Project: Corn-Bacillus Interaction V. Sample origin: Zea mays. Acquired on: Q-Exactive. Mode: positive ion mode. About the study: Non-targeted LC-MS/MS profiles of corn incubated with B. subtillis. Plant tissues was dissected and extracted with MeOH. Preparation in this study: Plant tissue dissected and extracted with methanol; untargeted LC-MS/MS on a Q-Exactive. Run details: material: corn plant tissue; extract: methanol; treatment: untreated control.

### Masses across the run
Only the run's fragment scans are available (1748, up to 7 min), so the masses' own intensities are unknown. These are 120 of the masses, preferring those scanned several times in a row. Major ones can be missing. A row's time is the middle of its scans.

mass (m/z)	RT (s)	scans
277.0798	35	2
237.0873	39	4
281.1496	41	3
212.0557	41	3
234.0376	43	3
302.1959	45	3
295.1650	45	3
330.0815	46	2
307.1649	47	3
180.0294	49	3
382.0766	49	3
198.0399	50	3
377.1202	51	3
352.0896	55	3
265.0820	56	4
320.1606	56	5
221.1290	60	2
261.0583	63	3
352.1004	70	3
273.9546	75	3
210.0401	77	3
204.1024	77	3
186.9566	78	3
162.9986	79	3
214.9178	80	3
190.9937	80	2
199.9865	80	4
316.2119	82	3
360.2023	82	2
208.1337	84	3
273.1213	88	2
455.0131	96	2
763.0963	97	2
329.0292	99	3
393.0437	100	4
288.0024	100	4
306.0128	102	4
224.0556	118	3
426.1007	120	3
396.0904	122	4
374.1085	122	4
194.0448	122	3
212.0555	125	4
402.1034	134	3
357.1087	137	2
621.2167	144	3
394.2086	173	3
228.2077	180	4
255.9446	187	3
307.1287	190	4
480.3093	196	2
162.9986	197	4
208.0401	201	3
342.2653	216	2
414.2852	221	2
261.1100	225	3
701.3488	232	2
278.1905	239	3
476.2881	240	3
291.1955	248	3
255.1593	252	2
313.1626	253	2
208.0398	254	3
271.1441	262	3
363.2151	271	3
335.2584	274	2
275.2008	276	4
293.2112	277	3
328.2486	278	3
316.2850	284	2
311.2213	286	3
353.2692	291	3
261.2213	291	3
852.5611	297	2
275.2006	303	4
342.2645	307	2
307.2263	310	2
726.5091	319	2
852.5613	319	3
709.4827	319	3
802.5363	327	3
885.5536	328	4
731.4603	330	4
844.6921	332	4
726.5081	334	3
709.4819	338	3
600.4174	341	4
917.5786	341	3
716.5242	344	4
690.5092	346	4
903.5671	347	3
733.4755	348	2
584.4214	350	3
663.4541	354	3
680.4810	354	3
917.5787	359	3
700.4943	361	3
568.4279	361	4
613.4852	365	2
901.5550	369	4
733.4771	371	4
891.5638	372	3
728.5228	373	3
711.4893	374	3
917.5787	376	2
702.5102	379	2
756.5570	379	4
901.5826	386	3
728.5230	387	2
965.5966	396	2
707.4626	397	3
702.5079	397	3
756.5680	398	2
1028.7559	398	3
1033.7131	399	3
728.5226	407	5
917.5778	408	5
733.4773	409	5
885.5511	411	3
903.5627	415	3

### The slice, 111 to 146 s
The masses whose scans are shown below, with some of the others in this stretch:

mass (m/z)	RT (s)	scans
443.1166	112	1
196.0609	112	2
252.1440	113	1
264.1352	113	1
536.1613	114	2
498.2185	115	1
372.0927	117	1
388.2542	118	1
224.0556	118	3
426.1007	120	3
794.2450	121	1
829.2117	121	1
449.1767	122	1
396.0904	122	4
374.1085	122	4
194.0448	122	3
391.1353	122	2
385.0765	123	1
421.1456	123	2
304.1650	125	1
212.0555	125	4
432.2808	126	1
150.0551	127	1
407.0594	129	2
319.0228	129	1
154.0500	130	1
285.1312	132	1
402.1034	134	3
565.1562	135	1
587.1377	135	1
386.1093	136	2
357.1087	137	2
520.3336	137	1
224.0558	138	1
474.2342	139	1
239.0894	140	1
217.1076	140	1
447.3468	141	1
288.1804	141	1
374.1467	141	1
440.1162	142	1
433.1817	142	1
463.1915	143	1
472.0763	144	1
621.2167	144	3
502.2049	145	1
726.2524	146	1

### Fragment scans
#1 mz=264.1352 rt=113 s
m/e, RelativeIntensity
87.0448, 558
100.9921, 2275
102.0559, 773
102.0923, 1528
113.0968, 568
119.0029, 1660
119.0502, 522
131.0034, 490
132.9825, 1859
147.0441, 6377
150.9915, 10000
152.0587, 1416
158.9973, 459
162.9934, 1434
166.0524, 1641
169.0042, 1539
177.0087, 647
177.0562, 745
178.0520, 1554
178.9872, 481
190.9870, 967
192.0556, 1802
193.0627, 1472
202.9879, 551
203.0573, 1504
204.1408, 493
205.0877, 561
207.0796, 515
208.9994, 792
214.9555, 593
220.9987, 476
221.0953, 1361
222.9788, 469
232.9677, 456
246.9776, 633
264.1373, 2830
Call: Small ions: 113.0968 C7H13O+, 102.0923 C5H12NO+, 102.0559 C4H8NO2+, 87.0448 C4H7O2+. Formula: undetermined. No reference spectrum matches.

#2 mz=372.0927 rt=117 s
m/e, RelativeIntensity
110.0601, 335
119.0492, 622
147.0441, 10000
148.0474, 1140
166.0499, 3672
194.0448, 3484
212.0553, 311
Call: Best ion formula, uncertain: C15H18NO10+.
Peak formulas, by exact mass:
  194.0448 = C9H8NO4+
  166.0499 = C8H8NO3+
  147.0441 = C9H7O2+
  119.0492 = C8H7O+

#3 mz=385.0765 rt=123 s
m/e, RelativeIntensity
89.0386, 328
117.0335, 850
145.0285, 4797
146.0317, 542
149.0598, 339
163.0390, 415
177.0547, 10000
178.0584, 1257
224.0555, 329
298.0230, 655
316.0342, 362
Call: Likely formula C16H16O11 ([M+H]+, ion C16H17O11+).
Peak formulas, by exact mass:
  177.0547 = C10H9O3+
  163.0390 = C9H7O3+
  145.0285 = C9H5O2+
  117.0335 = C8H5O+
Possible structures for C16H16O11 [M+H]+ (probability):
  2-Feruloylhydroxycitric acid, COc1cc(C=CC(=O)OC(C(=O)O)C(O)(CC(=O)O)C(=O)O)ccc1O: 0.43
  COc1cc(C=CC(=O)C(O)(C(=O)O)C(O)(CC(=O)O)C(=O)O)ccc1O: 0.04
  other: 0.53

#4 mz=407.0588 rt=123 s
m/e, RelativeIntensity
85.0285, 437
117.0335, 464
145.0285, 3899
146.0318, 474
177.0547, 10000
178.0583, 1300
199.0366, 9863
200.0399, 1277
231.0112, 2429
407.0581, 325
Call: Likely formula C16H16O11 ([M+Na]+, ion C16H16NaO11+).
Peak formulas, by exact mass:
  407.0581 = C16H16NaO11+ (precursor)
  231.0112 = C6H8NaO8+
  199.0366 = C10H8NaO3+
  177.0547 = C10H9O3+
  145.0285 = C9H5O2+
  117.0335 = C8H5O+
  85.0285 = C4H5O2+
Possible structures for C16H16O11 [M+Na]+ (probability):
  2-Feruloylhydroxycitric acid, COc1cc(C=CC(=O)OC(C(=O)O)C(O)(CC(=O)O)C(=O)O)ccc1O: 0.45
  other: 0.55

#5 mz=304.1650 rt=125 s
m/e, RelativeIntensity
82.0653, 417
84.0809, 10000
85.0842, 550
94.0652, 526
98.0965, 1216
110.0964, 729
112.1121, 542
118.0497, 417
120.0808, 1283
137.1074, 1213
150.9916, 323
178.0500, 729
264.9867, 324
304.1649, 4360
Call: Small ions: 137.1074 C8H13N2+, 120.0808 C8H10N+, 112.1121 C7H14N+, 110.0964 C7H12N+, 98.0965 C6H12N+, 94.0652 C6H8N+, 84.0809 C5H10N+. Ranked ion formulas (unconfirmed): C16H22N3O3+ 0.14. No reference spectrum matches.

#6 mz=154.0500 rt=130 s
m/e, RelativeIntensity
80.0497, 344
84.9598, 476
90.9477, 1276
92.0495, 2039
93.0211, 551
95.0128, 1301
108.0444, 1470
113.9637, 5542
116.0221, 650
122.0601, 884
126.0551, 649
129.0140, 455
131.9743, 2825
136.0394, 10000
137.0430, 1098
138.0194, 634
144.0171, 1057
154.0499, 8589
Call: Likely formula C7H7NO3 ([M+H]+, ion C7H8NO3+).
Peak formulas, by exact mass:
  154.0499 = C7H8NO3+ (precursor)
  138.0194 = C6H4NO3+ (loss of CH4)
  136.0394 = C7H6NO2+ (loss of H2O)
  126.0551 = C6H8NO2+ (loss of CO)
  108.0444 = C6H6NO+ (loss of CH2O2)
  95.0128 = C5H3O2+ (loss of C2H5NO)
  92.0495 = C6H6N+ (loss of CH2O3)

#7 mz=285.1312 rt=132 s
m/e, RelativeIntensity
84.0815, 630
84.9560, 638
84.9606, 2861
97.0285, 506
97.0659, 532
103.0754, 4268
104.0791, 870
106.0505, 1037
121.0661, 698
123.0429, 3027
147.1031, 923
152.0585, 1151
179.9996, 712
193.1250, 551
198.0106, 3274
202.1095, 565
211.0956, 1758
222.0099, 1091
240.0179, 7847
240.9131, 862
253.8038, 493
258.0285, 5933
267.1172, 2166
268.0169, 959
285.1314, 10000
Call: Small ions: 106.0505 C3H8NO3+, 84.0815 C5H10N+. Formula: undetermined. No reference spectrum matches.

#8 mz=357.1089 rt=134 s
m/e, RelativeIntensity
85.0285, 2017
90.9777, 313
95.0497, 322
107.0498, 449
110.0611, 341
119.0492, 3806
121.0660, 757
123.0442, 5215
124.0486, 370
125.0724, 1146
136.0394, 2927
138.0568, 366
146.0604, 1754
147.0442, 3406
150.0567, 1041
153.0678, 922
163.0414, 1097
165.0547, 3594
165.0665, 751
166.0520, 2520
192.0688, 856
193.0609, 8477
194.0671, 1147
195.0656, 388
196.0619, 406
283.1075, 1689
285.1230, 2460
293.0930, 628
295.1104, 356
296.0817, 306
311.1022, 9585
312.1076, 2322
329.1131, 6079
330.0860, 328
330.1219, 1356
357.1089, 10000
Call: Likely formula C18H16N2O6 ([M+H]+, ion C18H17N2O6+).
Peak formulas, by exact mass:
  357.1089 = C18H17N2O6+ (precursor)
  329.1131 = C17H17N2O5+ (loss of CO)
  311.1022 = C17H15N2O4+ (loss of CH2O2)
  293.0930 = C17H13N2O3+ (loss of CH2O2 + H2O)
  285.1230 = C16H17N2O3+ (loss of C2O3)
  283.1075 = C16H15N2O3+ (loss of C2H2O3)
  193.0609 = C9H9N2O3+
  166.0520 = C11H6N2+•
  165.0665 = C8H9N2O2+
  165.0547 = C9H9O3+
  147.0442 = C9H7O2+
  146.0604 = C9H8NO+
  136.0394 = C7H6NO2+
  123.0442 = C7H7O2+
  119.0492 = C8H7O+
  107.0498 = C7H7O+
  85.0285 = C4H5O2+

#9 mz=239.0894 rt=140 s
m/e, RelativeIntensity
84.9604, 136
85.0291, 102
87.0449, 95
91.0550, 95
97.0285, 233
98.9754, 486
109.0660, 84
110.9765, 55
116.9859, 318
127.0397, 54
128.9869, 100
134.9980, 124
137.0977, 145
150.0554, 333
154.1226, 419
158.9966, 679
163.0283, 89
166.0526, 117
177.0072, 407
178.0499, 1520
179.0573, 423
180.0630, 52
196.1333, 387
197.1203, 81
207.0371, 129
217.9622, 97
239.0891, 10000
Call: Composition C10H16NaO5+; not identified further. This ion alone may not settle the call.

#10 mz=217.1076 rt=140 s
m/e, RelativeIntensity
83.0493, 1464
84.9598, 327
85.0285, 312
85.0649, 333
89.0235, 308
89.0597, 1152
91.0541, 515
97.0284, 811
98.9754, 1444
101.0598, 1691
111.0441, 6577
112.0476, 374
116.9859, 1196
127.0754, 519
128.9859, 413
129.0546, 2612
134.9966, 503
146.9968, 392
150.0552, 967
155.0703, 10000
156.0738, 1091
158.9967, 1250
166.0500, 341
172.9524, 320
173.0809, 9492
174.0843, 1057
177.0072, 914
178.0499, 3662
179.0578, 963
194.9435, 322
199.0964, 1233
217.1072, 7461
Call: [M+H]+ of C10H16O5; best candidate, uncertain: Lactone G (AA-DEG), O=C1CCCCC(=O)OCCOCCO1.
Peak formulas, by exact mass:
  217.1072 = C10H17O5+ (precursor)
  199.0964 = C10H15O4+ (loss of H2O)
  173.0809 = C8H13O4+ (loss of C2H4O)
  155.0703 = C8H11O3+ (loss of C2H6O2)
  129.0546 = C6H9O3+ (loss of C4H8O2)
  127.0754 = C7H11O2+ (loss of C3H6O3)
  111.0441 = C6H7O2+
  101.0598 = C5H9O2+
  97.0284 = C5H5O2+
  91.0541 = C7H7+
  89.0597 = C4H9O2+
  83.0493 = C5H7O+
Possible structures for C10H16O5 [M+H]+ (probability):
  Lactone G (AA-DEG), O=C1CCCCC(=O)OCCOCCO1: 0.60
  other: 0.40

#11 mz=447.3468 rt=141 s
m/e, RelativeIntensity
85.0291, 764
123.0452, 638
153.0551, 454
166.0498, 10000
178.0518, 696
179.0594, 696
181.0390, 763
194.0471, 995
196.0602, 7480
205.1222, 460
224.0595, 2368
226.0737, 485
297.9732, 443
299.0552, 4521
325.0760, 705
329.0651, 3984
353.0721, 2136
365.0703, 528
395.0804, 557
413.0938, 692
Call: Best ion formula, uncertain: C28H47O4+. A better scan would help confirm this. Some main peaks are unassigned, so the spectrum may be mixed.

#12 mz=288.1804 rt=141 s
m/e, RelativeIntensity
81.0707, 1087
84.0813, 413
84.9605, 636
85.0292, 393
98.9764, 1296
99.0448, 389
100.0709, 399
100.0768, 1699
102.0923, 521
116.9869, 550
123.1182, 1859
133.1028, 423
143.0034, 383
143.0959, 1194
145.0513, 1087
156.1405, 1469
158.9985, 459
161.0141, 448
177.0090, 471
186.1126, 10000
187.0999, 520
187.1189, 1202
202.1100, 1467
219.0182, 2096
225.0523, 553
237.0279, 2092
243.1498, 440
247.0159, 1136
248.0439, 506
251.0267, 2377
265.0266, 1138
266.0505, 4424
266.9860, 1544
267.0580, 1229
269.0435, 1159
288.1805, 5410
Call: Best ion formula, uncertain: C14H26NO5+. A better scan would help confirm this. Some main peaks are unassigned, so the spectrum may be mixed.

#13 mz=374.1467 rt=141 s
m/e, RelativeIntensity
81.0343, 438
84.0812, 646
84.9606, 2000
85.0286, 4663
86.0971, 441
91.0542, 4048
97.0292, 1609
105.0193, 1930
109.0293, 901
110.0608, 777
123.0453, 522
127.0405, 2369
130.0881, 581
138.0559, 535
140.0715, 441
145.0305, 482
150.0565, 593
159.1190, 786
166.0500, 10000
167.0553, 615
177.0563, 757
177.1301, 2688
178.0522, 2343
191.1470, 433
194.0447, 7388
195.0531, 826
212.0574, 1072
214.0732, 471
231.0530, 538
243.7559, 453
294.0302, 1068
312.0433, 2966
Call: Best ion formula, uncertain: C16H24NO9+.
Peak formulas, by exact mass:
  194.0447 = C9H8NO4+
  166.0500 = C8H8NO3+
  109.0293 = C6H5O2+
  105.0193 = C3H5O4+
  97.0292 = C5H5O2+
  91.0542 = C7H7+
  85.0286 = C4H5O2+
  81.0343 = C5H5O+

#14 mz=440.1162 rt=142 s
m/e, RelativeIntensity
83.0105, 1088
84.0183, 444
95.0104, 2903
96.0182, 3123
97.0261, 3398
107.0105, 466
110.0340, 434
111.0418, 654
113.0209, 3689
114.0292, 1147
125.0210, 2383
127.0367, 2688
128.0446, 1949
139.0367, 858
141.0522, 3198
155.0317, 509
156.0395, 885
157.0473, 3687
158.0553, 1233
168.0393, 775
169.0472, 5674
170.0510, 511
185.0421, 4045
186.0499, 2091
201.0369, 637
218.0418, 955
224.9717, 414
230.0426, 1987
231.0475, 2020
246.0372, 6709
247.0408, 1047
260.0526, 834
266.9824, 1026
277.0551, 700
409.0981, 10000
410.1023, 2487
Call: Likely formula C17H23NO11 ([M+Na]+, ion C17H23NNaO11+).
Peak formulas, by exact mass:
  409.0981 = C16H20NNaO10+•
  277.0551 = C10H13O9+
  260.0526 = C11H11NNaO5+
  246.0372 = C10H9NNaO5+
  231.0475 = C7H12NaO7+
  230.0426 = C10H9NNaO4+
  218.0418 = C9H9NNaO4+
  201.0369 = C6H10NaO6+
  185.0421 = C6H10NaO5+
  169.0472 = C6H10NaO4+
  157.0473 = C5H10NaO4+
  155.0317 = C5H8NaO4+
  141.0522 = C5H10NaO3+
  139.0367 = C5H8NaO3+
  127.0367 = C4H8NaO3+
  125.0210 = C4H6NaO3+
  113.0209 = C3H6NaO3+
  111.0418 = C4H8NaO2+
  107.0105 = C4H4NaO2+
  97.0261 = C3H6NaO2+
  95.0104 = C3H4NaO2+
  83.0105 = C2H4NaO2+
Possible structures for C17H23NO11 [M+Na]+ (probability):
  HDM2BOA-glucoside, COc1ccc2c(c1OC)OC(OC1OC(CO)C(O)C(O)C1O)C(=O)N2OC: 0.44
  other: 0.56

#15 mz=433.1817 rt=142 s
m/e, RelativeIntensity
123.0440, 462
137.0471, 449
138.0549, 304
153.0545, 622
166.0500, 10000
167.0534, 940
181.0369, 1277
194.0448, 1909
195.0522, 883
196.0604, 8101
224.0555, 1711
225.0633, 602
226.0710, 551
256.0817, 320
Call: Likely formula C18H25NO10 ([M+NH4]+, ion C18H29N2O10+).
Peak formulas, by exact mass:
  226.0710 = C10H12NO5+
  224.0555 = C10H10NO5+
  196.0604 = C9H10NO4+
  194.0448 = C9H8NO4+
  181.0369 = C8H7NO4+•
  166.0500 = C8H8NO3+
  153.0545 = C8H9O3+
  123.0440 = C7H7O2+

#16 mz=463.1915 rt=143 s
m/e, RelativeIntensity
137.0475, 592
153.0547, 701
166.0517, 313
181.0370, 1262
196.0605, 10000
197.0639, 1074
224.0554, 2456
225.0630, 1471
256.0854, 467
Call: Likely formula C19H27NO11 ([M+NH4]+, ion C19H31N2O11+).
Peak formulas, by exact mass:
  225.0630 = C10H11NO5+•
  224.0554 = C10H10NO5+
  196.0605 = C9H10NO4+
  181.0370 = C8H7NO4+•
  153.0547 = C8H9O3+

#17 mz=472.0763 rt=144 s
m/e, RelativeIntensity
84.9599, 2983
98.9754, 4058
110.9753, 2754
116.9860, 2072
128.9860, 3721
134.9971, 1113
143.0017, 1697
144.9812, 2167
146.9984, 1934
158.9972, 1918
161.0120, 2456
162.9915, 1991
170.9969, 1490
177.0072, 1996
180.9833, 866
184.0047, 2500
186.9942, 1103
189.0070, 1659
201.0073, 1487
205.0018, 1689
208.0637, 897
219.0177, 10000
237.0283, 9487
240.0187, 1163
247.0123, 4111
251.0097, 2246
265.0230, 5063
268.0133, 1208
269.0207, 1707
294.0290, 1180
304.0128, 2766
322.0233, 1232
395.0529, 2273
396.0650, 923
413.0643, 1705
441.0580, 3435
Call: Reads as metal adduct ion.

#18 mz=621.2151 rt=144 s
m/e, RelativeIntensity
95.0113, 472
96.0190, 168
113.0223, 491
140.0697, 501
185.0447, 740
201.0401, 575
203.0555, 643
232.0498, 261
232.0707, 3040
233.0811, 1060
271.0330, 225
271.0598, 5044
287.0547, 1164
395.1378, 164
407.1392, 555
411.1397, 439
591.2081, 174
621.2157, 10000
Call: [M+Na]+ of C28H38O14; a weak lead is COc1cc(C(O)C(COC2OC(CO)C(O)C(O)C2O)Oc2c(OC)cc(C=CCO)cc2OC)cc(OC)c1O or something close to it.
Peak formulas, by exact mass:
  621.2157 = C28H38NaO14+ (precursor)
  411.1397 = C21H24NaO7+
  407.1392 = C13H27O14+
  287.0547 = C15H11O6+
  271.0598 = C15H11O5+
  233.0811 = C13H13O4+
  232.0707 = C11H13NaO4+•
  203.0555 = C8H11O6+
  201.0401 = C8H9O6+
  185.0447 = C8H9O5+
  95.0113 = C3H4NaO2+

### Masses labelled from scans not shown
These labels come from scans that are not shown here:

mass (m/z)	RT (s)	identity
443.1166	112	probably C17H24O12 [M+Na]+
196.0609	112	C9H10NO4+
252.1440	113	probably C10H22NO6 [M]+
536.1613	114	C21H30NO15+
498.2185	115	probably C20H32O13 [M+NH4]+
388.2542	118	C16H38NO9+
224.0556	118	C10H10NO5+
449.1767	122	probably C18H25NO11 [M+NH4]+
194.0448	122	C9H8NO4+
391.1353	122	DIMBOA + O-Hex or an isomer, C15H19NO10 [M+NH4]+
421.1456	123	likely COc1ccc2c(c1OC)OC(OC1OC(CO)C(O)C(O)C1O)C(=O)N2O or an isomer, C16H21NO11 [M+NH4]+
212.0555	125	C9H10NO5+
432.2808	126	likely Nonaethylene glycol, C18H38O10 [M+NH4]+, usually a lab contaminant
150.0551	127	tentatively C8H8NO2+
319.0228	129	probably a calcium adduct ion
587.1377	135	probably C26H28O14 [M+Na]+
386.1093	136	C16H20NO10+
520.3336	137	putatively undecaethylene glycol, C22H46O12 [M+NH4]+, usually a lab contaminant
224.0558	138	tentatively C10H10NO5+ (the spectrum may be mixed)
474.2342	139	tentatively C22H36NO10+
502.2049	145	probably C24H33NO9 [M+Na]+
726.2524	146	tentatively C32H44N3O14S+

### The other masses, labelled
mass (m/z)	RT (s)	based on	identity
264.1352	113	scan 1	no label
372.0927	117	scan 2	tentatively C15H18NO10+
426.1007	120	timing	probably [M+Na]+ of the molecule that gives 421.1456 (C16H21NO11)
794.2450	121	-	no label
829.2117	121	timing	probably [2M+Na]+ of the molecule that gives 421.1456 (C16H21NO11)
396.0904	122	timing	probably [M+Na]+ of the molecule that gives 391.1353 (DIMBOA + O-Hex or an isomer)
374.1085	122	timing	probably [M+H]+ of the molecule that gives 391.1353 (DIMBOA + O-Hex or an isomer)
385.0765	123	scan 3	probably C16H16O11 [M+H]+
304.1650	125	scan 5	no label
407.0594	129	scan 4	probably C16H16O11 [M+Na]+
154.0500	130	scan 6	probably C7H7NO3 [M+H]+
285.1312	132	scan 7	no label
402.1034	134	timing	probably [M+NH4]+ of the molecule that gives 407.0594 (C16H16O11)
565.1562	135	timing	probably [M+H]+ of the molecule that gives 587.1377 (C26H28O14)
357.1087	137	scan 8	probably C18H16N2O6 [M+H]+
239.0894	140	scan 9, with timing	probably [M+Na]+ of the molecule that gives 217.1076 (tentatively Lactone G (AA-DEG)), usually a lab contaminant
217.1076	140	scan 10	tentatively Lactone G (AA-DEG), C10H16O5 [M+H]+, usually a lab contaminant
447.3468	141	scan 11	tentatively C28H47O4+ (the spectrum may be mixed)
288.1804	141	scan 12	tentatively C14H26NO5+ (the spectrum may be mixed)
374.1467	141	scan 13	tentatively C16H24NO9+
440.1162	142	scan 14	probably C17H23NO11 [M+Na]+
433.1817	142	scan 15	probably C18H25NO10 [M+NH4]+
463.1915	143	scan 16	probably C19H27NO11 [M+NH4]+
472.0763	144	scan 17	probably a metal adduct ion
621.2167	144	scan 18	tentatively COc1cc(C(O)C(COC2OC(CO)C(O)C(O)C2O)Oc2c(OC)cc(C=CCO)cc2OC)cc(OC)c1O or an isomer, C28H38O14 [M+Na]+

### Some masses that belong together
- At 122 s, 3 masses probably come from one molecule, DIMBOA + O-Hex or an isomer (C15H19NO10): 391.1353 [M+NH4]+, 374.1085 [M+H]+ and 396.0904 [M+Na]+.
- At 123 s, 3 masses probably come from one molecule, likely COc1ccc2c(c1OC)OC(OC1OC(CO)C(O)C(O)C1O)C(=O)N2O or an isomer (C16H21NO11): 421.1456 [M+NH4]+, 426.1007 [M+Na]+ and 829.2117 [2M+Na]+.
- At 129 s, 2 masses probably come from one molecule, C16H16O11: 407.0594 [M+Na]+ and 402.1034 [M+NH4]+.
- At 135 s, 2 masses probably come from one molecule, C26H28O14: 587.1377 [M+Na]+ and 565.1562 [M+H]+.
- At 140 s, 2 masses probably come from one molecule, tentatively Lactone G (AA-DEG) (C10H16O5), usually a lab contaminant: 217.1076 [M+H]+ and 239.0894 [M+Na]+.